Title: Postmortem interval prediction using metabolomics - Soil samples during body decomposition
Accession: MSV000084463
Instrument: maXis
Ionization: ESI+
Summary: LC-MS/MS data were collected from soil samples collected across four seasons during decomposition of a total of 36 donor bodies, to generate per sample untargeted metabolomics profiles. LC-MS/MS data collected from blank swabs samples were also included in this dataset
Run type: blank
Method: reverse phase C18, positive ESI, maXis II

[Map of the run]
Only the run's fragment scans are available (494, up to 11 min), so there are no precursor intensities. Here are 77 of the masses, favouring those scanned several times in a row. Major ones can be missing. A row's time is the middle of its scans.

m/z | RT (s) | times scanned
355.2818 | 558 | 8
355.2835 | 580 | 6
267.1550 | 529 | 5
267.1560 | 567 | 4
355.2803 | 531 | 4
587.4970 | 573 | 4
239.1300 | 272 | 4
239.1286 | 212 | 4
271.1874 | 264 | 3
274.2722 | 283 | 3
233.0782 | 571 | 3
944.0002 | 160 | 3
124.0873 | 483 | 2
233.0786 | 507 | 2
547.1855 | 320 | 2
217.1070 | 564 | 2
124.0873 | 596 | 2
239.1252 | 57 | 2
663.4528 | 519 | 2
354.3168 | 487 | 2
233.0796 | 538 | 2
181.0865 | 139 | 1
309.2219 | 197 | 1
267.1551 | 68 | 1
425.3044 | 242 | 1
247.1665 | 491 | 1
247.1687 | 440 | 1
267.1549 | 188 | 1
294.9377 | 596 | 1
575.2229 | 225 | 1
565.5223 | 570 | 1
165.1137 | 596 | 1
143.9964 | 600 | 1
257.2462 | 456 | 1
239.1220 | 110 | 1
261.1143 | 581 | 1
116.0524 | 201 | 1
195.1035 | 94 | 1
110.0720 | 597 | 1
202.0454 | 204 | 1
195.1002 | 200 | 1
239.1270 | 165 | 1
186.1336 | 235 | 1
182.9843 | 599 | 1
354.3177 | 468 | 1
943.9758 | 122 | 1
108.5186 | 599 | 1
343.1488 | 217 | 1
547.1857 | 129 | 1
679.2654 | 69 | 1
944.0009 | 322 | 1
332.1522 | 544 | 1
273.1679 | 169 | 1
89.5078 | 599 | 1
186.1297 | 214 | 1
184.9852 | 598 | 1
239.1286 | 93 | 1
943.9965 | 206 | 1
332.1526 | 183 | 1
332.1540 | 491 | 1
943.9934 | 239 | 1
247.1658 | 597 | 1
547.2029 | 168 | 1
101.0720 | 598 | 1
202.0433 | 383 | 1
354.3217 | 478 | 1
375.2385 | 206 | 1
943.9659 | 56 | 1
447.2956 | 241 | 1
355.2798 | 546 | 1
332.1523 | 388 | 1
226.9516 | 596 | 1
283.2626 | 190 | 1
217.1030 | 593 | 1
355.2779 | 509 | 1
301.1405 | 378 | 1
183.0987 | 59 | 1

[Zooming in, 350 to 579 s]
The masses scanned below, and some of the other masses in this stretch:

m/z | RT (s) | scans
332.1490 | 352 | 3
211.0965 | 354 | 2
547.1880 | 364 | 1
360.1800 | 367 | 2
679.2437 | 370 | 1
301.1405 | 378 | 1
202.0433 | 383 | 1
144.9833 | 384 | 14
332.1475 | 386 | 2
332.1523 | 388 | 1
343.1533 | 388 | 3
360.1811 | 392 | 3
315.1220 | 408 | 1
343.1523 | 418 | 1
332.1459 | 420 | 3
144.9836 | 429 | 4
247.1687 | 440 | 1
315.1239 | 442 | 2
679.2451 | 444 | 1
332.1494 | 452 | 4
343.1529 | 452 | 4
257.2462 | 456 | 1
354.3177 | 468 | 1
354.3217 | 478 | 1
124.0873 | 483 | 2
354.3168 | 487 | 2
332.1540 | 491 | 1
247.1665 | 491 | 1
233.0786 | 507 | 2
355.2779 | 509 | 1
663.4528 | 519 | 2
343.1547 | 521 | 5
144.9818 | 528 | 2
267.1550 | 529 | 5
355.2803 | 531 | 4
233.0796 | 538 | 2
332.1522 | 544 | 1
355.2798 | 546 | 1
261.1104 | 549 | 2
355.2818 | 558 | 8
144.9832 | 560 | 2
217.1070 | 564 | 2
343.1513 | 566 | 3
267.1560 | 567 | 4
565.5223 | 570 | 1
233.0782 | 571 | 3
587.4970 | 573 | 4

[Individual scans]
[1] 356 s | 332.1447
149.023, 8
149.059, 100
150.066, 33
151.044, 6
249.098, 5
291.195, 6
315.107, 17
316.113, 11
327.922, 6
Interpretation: [M+NH4]+ of C18H18O5; best candidate, uncertain: Diethylene glycol dibenzoate, O=C(OCCOCCOC(=O)c1ccccc1)c1ccccc1. This scan alone may not settle the call.
Candidates for C18H18O5 [M+NH4]+, with the chance of each:
Diethylene glycol dibenzoate, O=C(OCCOCCOC(=O)c1ccccc1)c1ccccc1 (0.65)
not listed (0.35)

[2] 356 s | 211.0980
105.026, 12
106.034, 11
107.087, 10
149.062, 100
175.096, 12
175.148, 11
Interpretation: The ion is C11H15O4+. This scan alone may not settle the call. Much of the strong signal is not assigned to this ion.

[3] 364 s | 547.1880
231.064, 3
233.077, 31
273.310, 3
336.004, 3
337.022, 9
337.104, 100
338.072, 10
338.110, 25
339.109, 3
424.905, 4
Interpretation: Ranked ion formulas (unconfirmed): C26H31N2O11+ 0.15. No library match.

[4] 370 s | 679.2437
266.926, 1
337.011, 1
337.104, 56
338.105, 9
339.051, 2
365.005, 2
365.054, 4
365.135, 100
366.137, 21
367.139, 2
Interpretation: Ranked ion formulas (unconfirmed): C29H43O18+ 0.39. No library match.

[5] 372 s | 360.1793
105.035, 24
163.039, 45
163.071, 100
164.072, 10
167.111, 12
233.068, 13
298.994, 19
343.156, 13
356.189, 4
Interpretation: Mass differences fit NH3 to 343.156. Fragment formulas: 343.156 C20H23O5+, 163.039 C9H7O3+, 105.035 C7H5O+. Best ion formula, uncertain: C20H26NO5+. Much of the strong signal is not assigned to this ion.

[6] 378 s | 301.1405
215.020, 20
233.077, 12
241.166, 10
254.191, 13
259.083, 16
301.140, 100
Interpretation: Mass differences fit C5H8 to 233.077. Best ion formula, uncertain: C16H22NaO4+. This scan alone may not settle the call.

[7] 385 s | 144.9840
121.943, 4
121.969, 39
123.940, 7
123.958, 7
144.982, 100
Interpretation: The ion is C5H2N2NaS+. This scan alone may not settle the call.

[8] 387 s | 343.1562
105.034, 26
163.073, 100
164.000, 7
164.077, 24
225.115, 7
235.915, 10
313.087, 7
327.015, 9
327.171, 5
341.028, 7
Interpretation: Best ion formula, uncertain: C20H23O5+. This scan alone may not settle the call. Much of the strong signal is not assigned to this ion.

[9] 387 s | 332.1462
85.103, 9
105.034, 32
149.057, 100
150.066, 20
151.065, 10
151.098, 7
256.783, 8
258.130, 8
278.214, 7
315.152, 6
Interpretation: Assigned ions: 105.034 C7H5O+, 85.103 C6H13+. Best ion formula, uncertain: C18H22NO5+. Much of the strong signal is not assigned to this ion.

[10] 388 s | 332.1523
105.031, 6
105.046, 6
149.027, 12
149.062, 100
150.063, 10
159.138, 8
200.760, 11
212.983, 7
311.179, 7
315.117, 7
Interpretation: Best ion formula, uncertain: C18H22NO5+. This scan alone may not settle the call. Much of the strong signal is not assigned to this ion.

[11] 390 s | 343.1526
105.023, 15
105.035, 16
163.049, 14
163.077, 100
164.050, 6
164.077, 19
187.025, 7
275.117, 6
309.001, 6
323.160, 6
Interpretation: Likely Di(propylene glycol) dibenzoate, CC(COCC(C)OC(=O)c1ccccc1)OC(=O)c1ccccc1 or a close isomer (C20H22O5, [M+H]+). This scan alone may not settle the call.
Candidates for C20H22O5 [M+H]+, with the chance of each:
Di(propylene glycol) dibenzoate, CC(COCC(C)OC(=O)c1ccccc1)OC(=O)c1ccccc1 (0.35)
2-(2-benzoyloxypropoxy)propyl benzoate, CC(COC(=O)c1ccccc1)OCC(C)OC(=O)c1ccccc1 (0.08)
3-(3-benzoyloxypropoxy)propyl benzoate, O=C(OCCCOCCCOC(=O)c1ccccc1)c1ccccc1 (0.07)
2-(1-benzoyloxypropan-2-yloxy)propyl benzoate, CC(COC(=O)c1ccccc1)OC(C)COC(=O)c1ccccc1 (0.06)
not listed (0.44)

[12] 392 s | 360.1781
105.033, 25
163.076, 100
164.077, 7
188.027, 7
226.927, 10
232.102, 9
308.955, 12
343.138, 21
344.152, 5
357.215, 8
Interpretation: Assigned product ions: 344.152 C19H22NO5+, 163.076 C10H11O2+, 105.033 C7H5O+. [M+NH4]+ of C20H22O5; best candidate, uncertain: Di(propylene glycol) dibenzoate, CC(COCC(C)OC(=O)c1ccccc1)OC(=O)c1ccccc1.
Candidates for C20H22O5 [M+NH4]+, with the chance of each:
Di(propylene glycol) dibenzoate, CC(COCC(C)OC(=O)c1ccccc1)OC(=O)c1ccccc1 (0.60)
2-(2-benzoyloxypropoxy)propyl benzoate, CC(COC(=O)c1ccccc1)OCC(C)OC(=O)c1ccccc1 (0.14)
2-(1-benzoyloxypropan-2-yloxy)propyl benzoate, CC(COC(=O)c1ccccc1)OC(C)COC(=O)c1ccccc1 (0.06)
3-(3-benzoyloxypropoxy)propyl benzoate, O=C(OCCCOCCCOC(=O)c1ccccc1)c1ccccc1 (0.04)
not listed (0.16)

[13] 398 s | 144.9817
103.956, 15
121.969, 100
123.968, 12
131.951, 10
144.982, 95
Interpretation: The ion is C5H2N2NaS+. This scan alone may not settle the call. Much of the strong signal is not assigned to this ion.

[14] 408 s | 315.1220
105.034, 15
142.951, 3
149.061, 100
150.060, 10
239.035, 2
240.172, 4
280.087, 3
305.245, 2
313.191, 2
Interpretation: Assigned ions: 149.061 C9H9O2+, 105.034 C7H5O+. [M+H]+ of C18H18O5, probably Diethylene glycol dibenzoate, O=C(OCCOCCOC(=O)c1ccccc1)c1ccccc1.
Candidates for C18H18O5 [M+H]+, with the chance of each:
Diethylene glycol dibenzoate, O=C(OCCOCCOC(=O)c1ccccc1)c1ccccc1 (0.74)
not listed (0.26)

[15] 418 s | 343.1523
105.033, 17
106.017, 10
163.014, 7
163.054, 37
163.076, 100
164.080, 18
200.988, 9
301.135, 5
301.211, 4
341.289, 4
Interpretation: Assigned product ions: 163.076 C10H11O2+, 163.054 C13H7+, 105.033 C7H5O+. [M+H]+ of C20H22O5; best candidate, uncertain: Di(propylene glycol) dibenzoate, CC(COCC(C)OC(=O)c1ccccc1)OC(=O)c1ccccc1. Likely class: Benzene and substituted derivatives.
Candidates for C20H22O5 [M+H]+, with the chance of each:
Di(propylene glycol) dibenzoate, CC(COCC(C)OC(=O)c1ccccc1)OC(=O)c1ccccc1 (0.58)
2-(2-benzoyloxypropoxy)propyl benzoate, CC(COC(=O)c1ccccc1)OCC(C)OC(=O)c1ccccc1 (0.11)
3-(3-benzoyloxypropoxy)propyl benzoate, O=C(OCCCOCCCOC(=O)c1ccccc1)c1ccccc1 (0.10)
2-(1-benzoyloxypropan-2-yloxy)propyl benzoate, CC(COC(=O)c1ccccc1)OC(C)COC(=O)c1ccccc1 (0.09)
not listed (0.12)

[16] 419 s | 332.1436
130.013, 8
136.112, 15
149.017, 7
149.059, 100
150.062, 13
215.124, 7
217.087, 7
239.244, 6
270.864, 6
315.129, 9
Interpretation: Peaks explained: 217.087 C13H13O3+, 149.059 C9H9O2+. [M+NH4]+ of C18H18O5; best candidate, uncertain: Diethylene glycol dibenzoate, O=C(OCCOCCOC(=O)c1ccccc1)c1ccccc1.
Candidates for C18H18O5 [M+NH4]+, with the chance of each:
Diethylene glycol dibenzoate, O=C(OCCOCCOC(=O)c1ccccc1)c1ccccc1 (0.64)
not listed (0.36)

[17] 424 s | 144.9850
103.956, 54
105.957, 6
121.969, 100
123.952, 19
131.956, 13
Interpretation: Likely inorganic or metal-containing ion.

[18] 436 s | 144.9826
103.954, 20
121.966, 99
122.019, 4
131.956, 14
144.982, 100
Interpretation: Probably not a sample metabolite as such: iron adduct ion, FeC3H7NO2+.

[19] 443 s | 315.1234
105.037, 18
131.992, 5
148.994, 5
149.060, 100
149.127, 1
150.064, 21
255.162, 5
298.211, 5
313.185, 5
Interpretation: [M+H]+ of C18H18O5, probably Diethylene glycol dibenzoate, O=C(OCCOCCOC(=O)c1ccccc1)c1ccccc1.
Candidates for C18H18O5 [M+H]+, with the chance of each:
Diethylene glycol dibenzoate, O=C(OCCOCCOC(=O)c1ccccc1)c1ccccc1 (0.88)
not listed (0.12)

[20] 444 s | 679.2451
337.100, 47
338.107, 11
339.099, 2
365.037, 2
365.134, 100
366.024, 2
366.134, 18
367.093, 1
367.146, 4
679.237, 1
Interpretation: Ranked ion formulas (unconfirmed): C29H43O18+ 0.25. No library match.

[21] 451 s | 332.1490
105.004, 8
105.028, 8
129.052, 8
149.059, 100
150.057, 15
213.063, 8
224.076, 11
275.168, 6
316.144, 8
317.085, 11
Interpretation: C18H22NO5+; most likely C18H18O5 as [M+NH4]+. No structure assigned. This scan alone may not settle the call.
Candidates for C18H18O5 [M+NH4]+, with the chance of each:
Diethylene glycol dibenzoate, O=C(OCCOCCOC(=O)c1ccccc1)c1ccccc1 (0.32)
not listed (0.68)

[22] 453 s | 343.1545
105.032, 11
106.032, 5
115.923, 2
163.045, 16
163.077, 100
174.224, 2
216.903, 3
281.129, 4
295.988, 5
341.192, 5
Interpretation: [M+H]+ of C20H22O5; best candidate, uncertain: Di(propylene glycol) dibenzoate, CC(COCC(C)OC(=O)c1ccccc1)OC(=O)c1ccccc1. Likely class: Benzene and substituted derivatives. This scan alone may not settle the call.
Candidates for C20H22O5 [M+H]+, with the chance of each:
Di(propylene glycol) dibenzoate, CC(COCC(C)OC(=O)c1ccccc1)OC(=O)c1ccccc1 (0.57)
2-(2-benzoyloxypropoxy)propyl benzoate, CC(COC(=O)c1ccccc1)OCC(C)OC(=O)c1ccccc1 (0.10)
3-(3-benzoyloxypropoxy)propyl benzoate, O=C(OCCCOCCCOC(=O)c1ccccc1)c1ccccc1 (0.09)
2-(1-benzoyloxypropan-2-yloxy)propyl benzoate, CC(COC(=O)c1ccccc1)OC(C)COC(=O)c1ccccc1 (0.08)
not listed (0.16)

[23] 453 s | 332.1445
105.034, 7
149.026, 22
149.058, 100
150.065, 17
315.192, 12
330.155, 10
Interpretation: Assigned ions: 149.058 C9H9O2+, 105.034 C7H5O+. Best ion formula, uncertain: C18H22NO5+.

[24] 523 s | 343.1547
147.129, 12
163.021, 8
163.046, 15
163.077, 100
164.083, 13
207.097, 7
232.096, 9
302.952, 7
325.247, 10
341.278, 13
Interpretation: [M+H]+ of C20H22O5; best candidate, uncertain: Di(propylene glycol) dibenzoate, CC(COCC(C)OC(=O)c1ccccc1)OC(=O)c1ccccc1. This scan alone may not settle the call.
Candidates for C20H22O5 [M+H]+, with the chance of each:
Di(propylene glycol) dibenzoate, CC(COCC(C)OC(=O)c1ccccc1)OC(=O)c1ccccc1 (0.51)
2-(2-benzoyloxypropoxy)propyl benzoate, CC(COC(=O)c1ccccc1)OCC(C)OC(=O)c1ccccc1 (0.19)
3-(3-benzoyloxypropoxy)propyl benzoate, O=C(OCCCOCCCOC(=O)c1ccccc1)c1ccccc1 (0.08)
not listed (0.22)

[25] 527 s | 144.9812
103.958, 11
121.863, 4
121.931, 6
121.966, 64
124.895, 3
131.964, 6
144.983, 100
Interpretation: Likely inorganic or metal-containing ion.

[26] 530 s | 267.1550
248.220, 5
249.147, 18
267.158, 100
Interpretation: Best ion formula, uncertain: C13H24NaO4+. This scan alone may not settle the call.

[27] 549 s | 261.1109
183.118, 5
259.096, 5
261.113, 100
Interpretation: Best ion formula, uncertain: C15H17O4+. This scan alone may not settle the call.

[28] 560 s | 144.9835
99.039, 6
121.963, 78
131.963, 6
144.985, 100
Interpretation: Best ion formula, uncertain: C5H2N2NaS+.

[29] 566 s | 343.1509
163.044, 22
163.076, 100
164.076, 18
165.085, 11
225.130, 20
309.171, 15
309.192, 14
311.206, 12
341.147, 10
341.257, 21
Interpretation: [M+H]+ of C20H22O5; best candidate, uncertain: Di(propylene glycol) dibenzoate, CC(COCC(C)OC(=O)c1ccccc1)OC(=O)c1ccccc1. Much of the strong signal is not assigned to this ion.

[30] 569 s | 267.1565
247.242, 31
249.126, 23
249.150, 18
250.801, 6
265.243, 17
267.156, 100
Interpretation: Best ion formula, uncertain: C15H23O4+. This scan alone may not settle the call.

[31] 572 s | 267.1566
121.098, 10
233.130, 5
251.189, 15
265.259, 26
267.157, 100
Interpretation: Mass differences fit C6H10O4 to 121.098. Best ion formula, uncertain: C15H23O4+. This scan alone may not settle the call.

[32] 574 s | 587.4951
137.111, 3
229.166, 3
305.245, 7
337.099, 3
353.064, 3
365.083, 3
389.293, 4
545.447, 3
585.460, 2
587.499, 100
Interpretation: Mass differences fit C3H6 to 545.447. The ion is C36H68NaO4+. Another ion of the same compound would help confirm this.

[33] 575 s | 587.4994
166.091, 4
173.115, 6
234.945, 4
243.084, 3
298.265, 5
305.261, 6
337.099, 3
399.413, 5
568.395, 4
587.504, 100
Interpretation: The ion is C36H68NaO4+. Another ion of the same compound would help confirm this.

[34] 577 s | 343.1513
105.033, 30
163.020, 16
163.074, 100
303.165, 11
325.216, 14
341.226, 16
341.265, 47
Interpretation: Assigned product ions: 163.074 C10H11O2+, 105.033 C7H5O+. [M+H]+ of C20H22O5, probably Di(propylene glycol) dibenzoate, CC(COCC(C)OC(=O)c1ccccc1)OC(=O)c1ccccc1.
Candidates for C20H22O5 [M+H]+, with the chance of each:
Di(propylene glycol) dibenzoate, CC(COCC(C)OC(=O)c1ccccc1)OC(=O)c1ccccc1 (0.77)
not listed (0.23)

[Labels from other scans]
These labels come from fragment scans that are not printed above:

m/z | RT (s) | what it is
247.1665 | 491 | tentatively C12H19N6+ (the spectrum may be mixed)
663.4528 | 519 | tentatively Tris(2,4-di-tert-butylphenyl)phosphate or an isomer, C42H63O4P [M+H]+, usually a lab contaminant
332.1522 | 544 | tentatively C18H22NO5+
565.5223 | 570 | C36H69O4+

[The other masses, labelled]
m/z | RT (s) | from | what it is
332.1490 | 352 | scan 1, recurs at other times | tentatively Diethylene glycol dibenzoate, C18H18O5 [M+NH4]+, usually a lab contaminant (perhaps background, or a peak's tail)
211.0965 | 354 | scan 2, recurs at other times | probably C11H15O4+ (the spectrum may be mixed) (perhaps background, or a peak's tail)
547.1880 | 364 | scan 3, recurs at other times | unknown (perhaps background, or a peak's tail)
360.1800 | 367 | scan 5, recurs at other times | tentatively C20H26NO5+ (the spectrum may be mixed) (perhaps background, or a peak's tail)
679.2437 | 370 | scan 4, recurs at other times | unknown (perhaps background, or a peak's tail)
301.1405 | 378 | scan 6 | tentatively C16H22NaO4+
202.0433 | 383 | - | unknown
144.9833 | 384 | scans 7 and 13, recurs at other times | probably C5H2N2NaS+ (perhaps background, or a peak's tail)
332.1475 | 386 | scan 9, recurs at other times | tentatively C18H22NO5+ (the spectrum may be mixed) (perhaps background, or a peak's tail)
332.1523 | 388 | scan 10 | tentatively C18H22NO5+ (the spectrum may be mixed)
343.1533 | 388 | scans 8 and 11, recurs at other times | likely Di(propylene glycol) dibenzoate or an isomer, C20H22O5 [M+H]+, usually a lab contaminant (perhaps background, or a peak's tail)
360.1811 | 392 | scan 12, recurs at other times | tentatively Di(propylene glycol) dibenzoate, C20H22O5 [M+NH4]+, usually a lab contaminant (perhaps background, or a peak's tail)
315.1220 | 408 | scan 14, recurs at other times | likely Diethylene glycol dibenzoate, C18H18O5 [M+H]+, usually a lab contaminant (perhaps background, or a peak's tail)
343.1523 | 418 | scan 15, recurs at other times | tentatively Di(propylene glycol) dibenzoate, C20H22O5 [M+H]+, usually a lab contaminant (perhaps background, or a peak's tail)
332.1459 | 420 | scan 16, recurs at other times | tentatively Diethylene glycol dibenzoate, C18H18O5 [M+NH4]+, usually a lab contaminant (perhaps background, or a peak's tail)
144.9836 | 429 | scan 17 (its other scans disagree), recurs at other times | probably an inorganic or metal-containing ion (perhaps background, or a peak's tail)
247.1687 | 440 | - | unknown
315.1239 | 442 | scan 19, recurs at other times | likely Diethylene glycol dibenzoate, C18H18O5 [M+H]+, usually a lab contaminant (perhaps background, or a peak's tail)
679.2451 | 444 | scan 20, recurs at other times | unknown (perhaps background, or a peak's tail)
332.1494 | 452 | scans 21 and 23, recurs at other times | probably C18H18O5 [M+NH4]+ (perhaps background, or a peak's tail)
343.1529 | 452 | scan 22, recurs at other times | tentatively Di(propylene glycol) dibenzoate, C20H22O5 [M+H]+, usually a lab contaminant (perhaps background, or a peak's tail)
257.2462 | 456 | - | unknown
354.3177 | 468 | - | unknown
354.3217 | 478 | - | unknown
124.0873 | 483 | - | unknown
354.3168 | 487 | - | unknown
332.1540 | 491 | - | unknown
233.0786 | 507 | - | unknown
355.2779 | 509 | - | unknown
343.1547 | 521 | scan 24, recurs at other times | tentatively Di(propylene glycol) dibenzoate, C20H22O5 [M+H]+, usually a lab contaminant (perhaps background, or a peak's tail)
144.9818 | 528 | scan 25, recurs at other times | probably an inorganic or metal-containing ion (perhaps background, or a peak's tail)
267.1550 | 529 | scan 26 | tentatively C13H24NaO4+
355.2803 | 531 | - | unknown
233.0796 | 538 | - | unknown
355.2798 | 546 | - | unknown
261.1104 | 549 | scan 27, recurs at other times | tentatively C15H17O4+ (perhaps background, or a peak's tail)
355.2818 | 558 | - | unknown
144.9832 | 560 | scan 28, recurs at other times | tentatively C5H2N2NaS+ (perhaps background, or a peak's tail)
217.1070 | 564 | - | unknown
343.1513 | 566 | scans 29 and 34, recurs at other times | likely Di(propylene glycol) dibenzoate, C20H22O5 [M+H]+, usually a lab contaminant (perhaps background, or a peak's tail)
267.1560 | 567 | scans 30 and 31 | tentatively C15H23O4+
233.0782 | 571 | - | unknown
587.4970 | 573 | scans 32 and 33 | probably C36H68NaO4+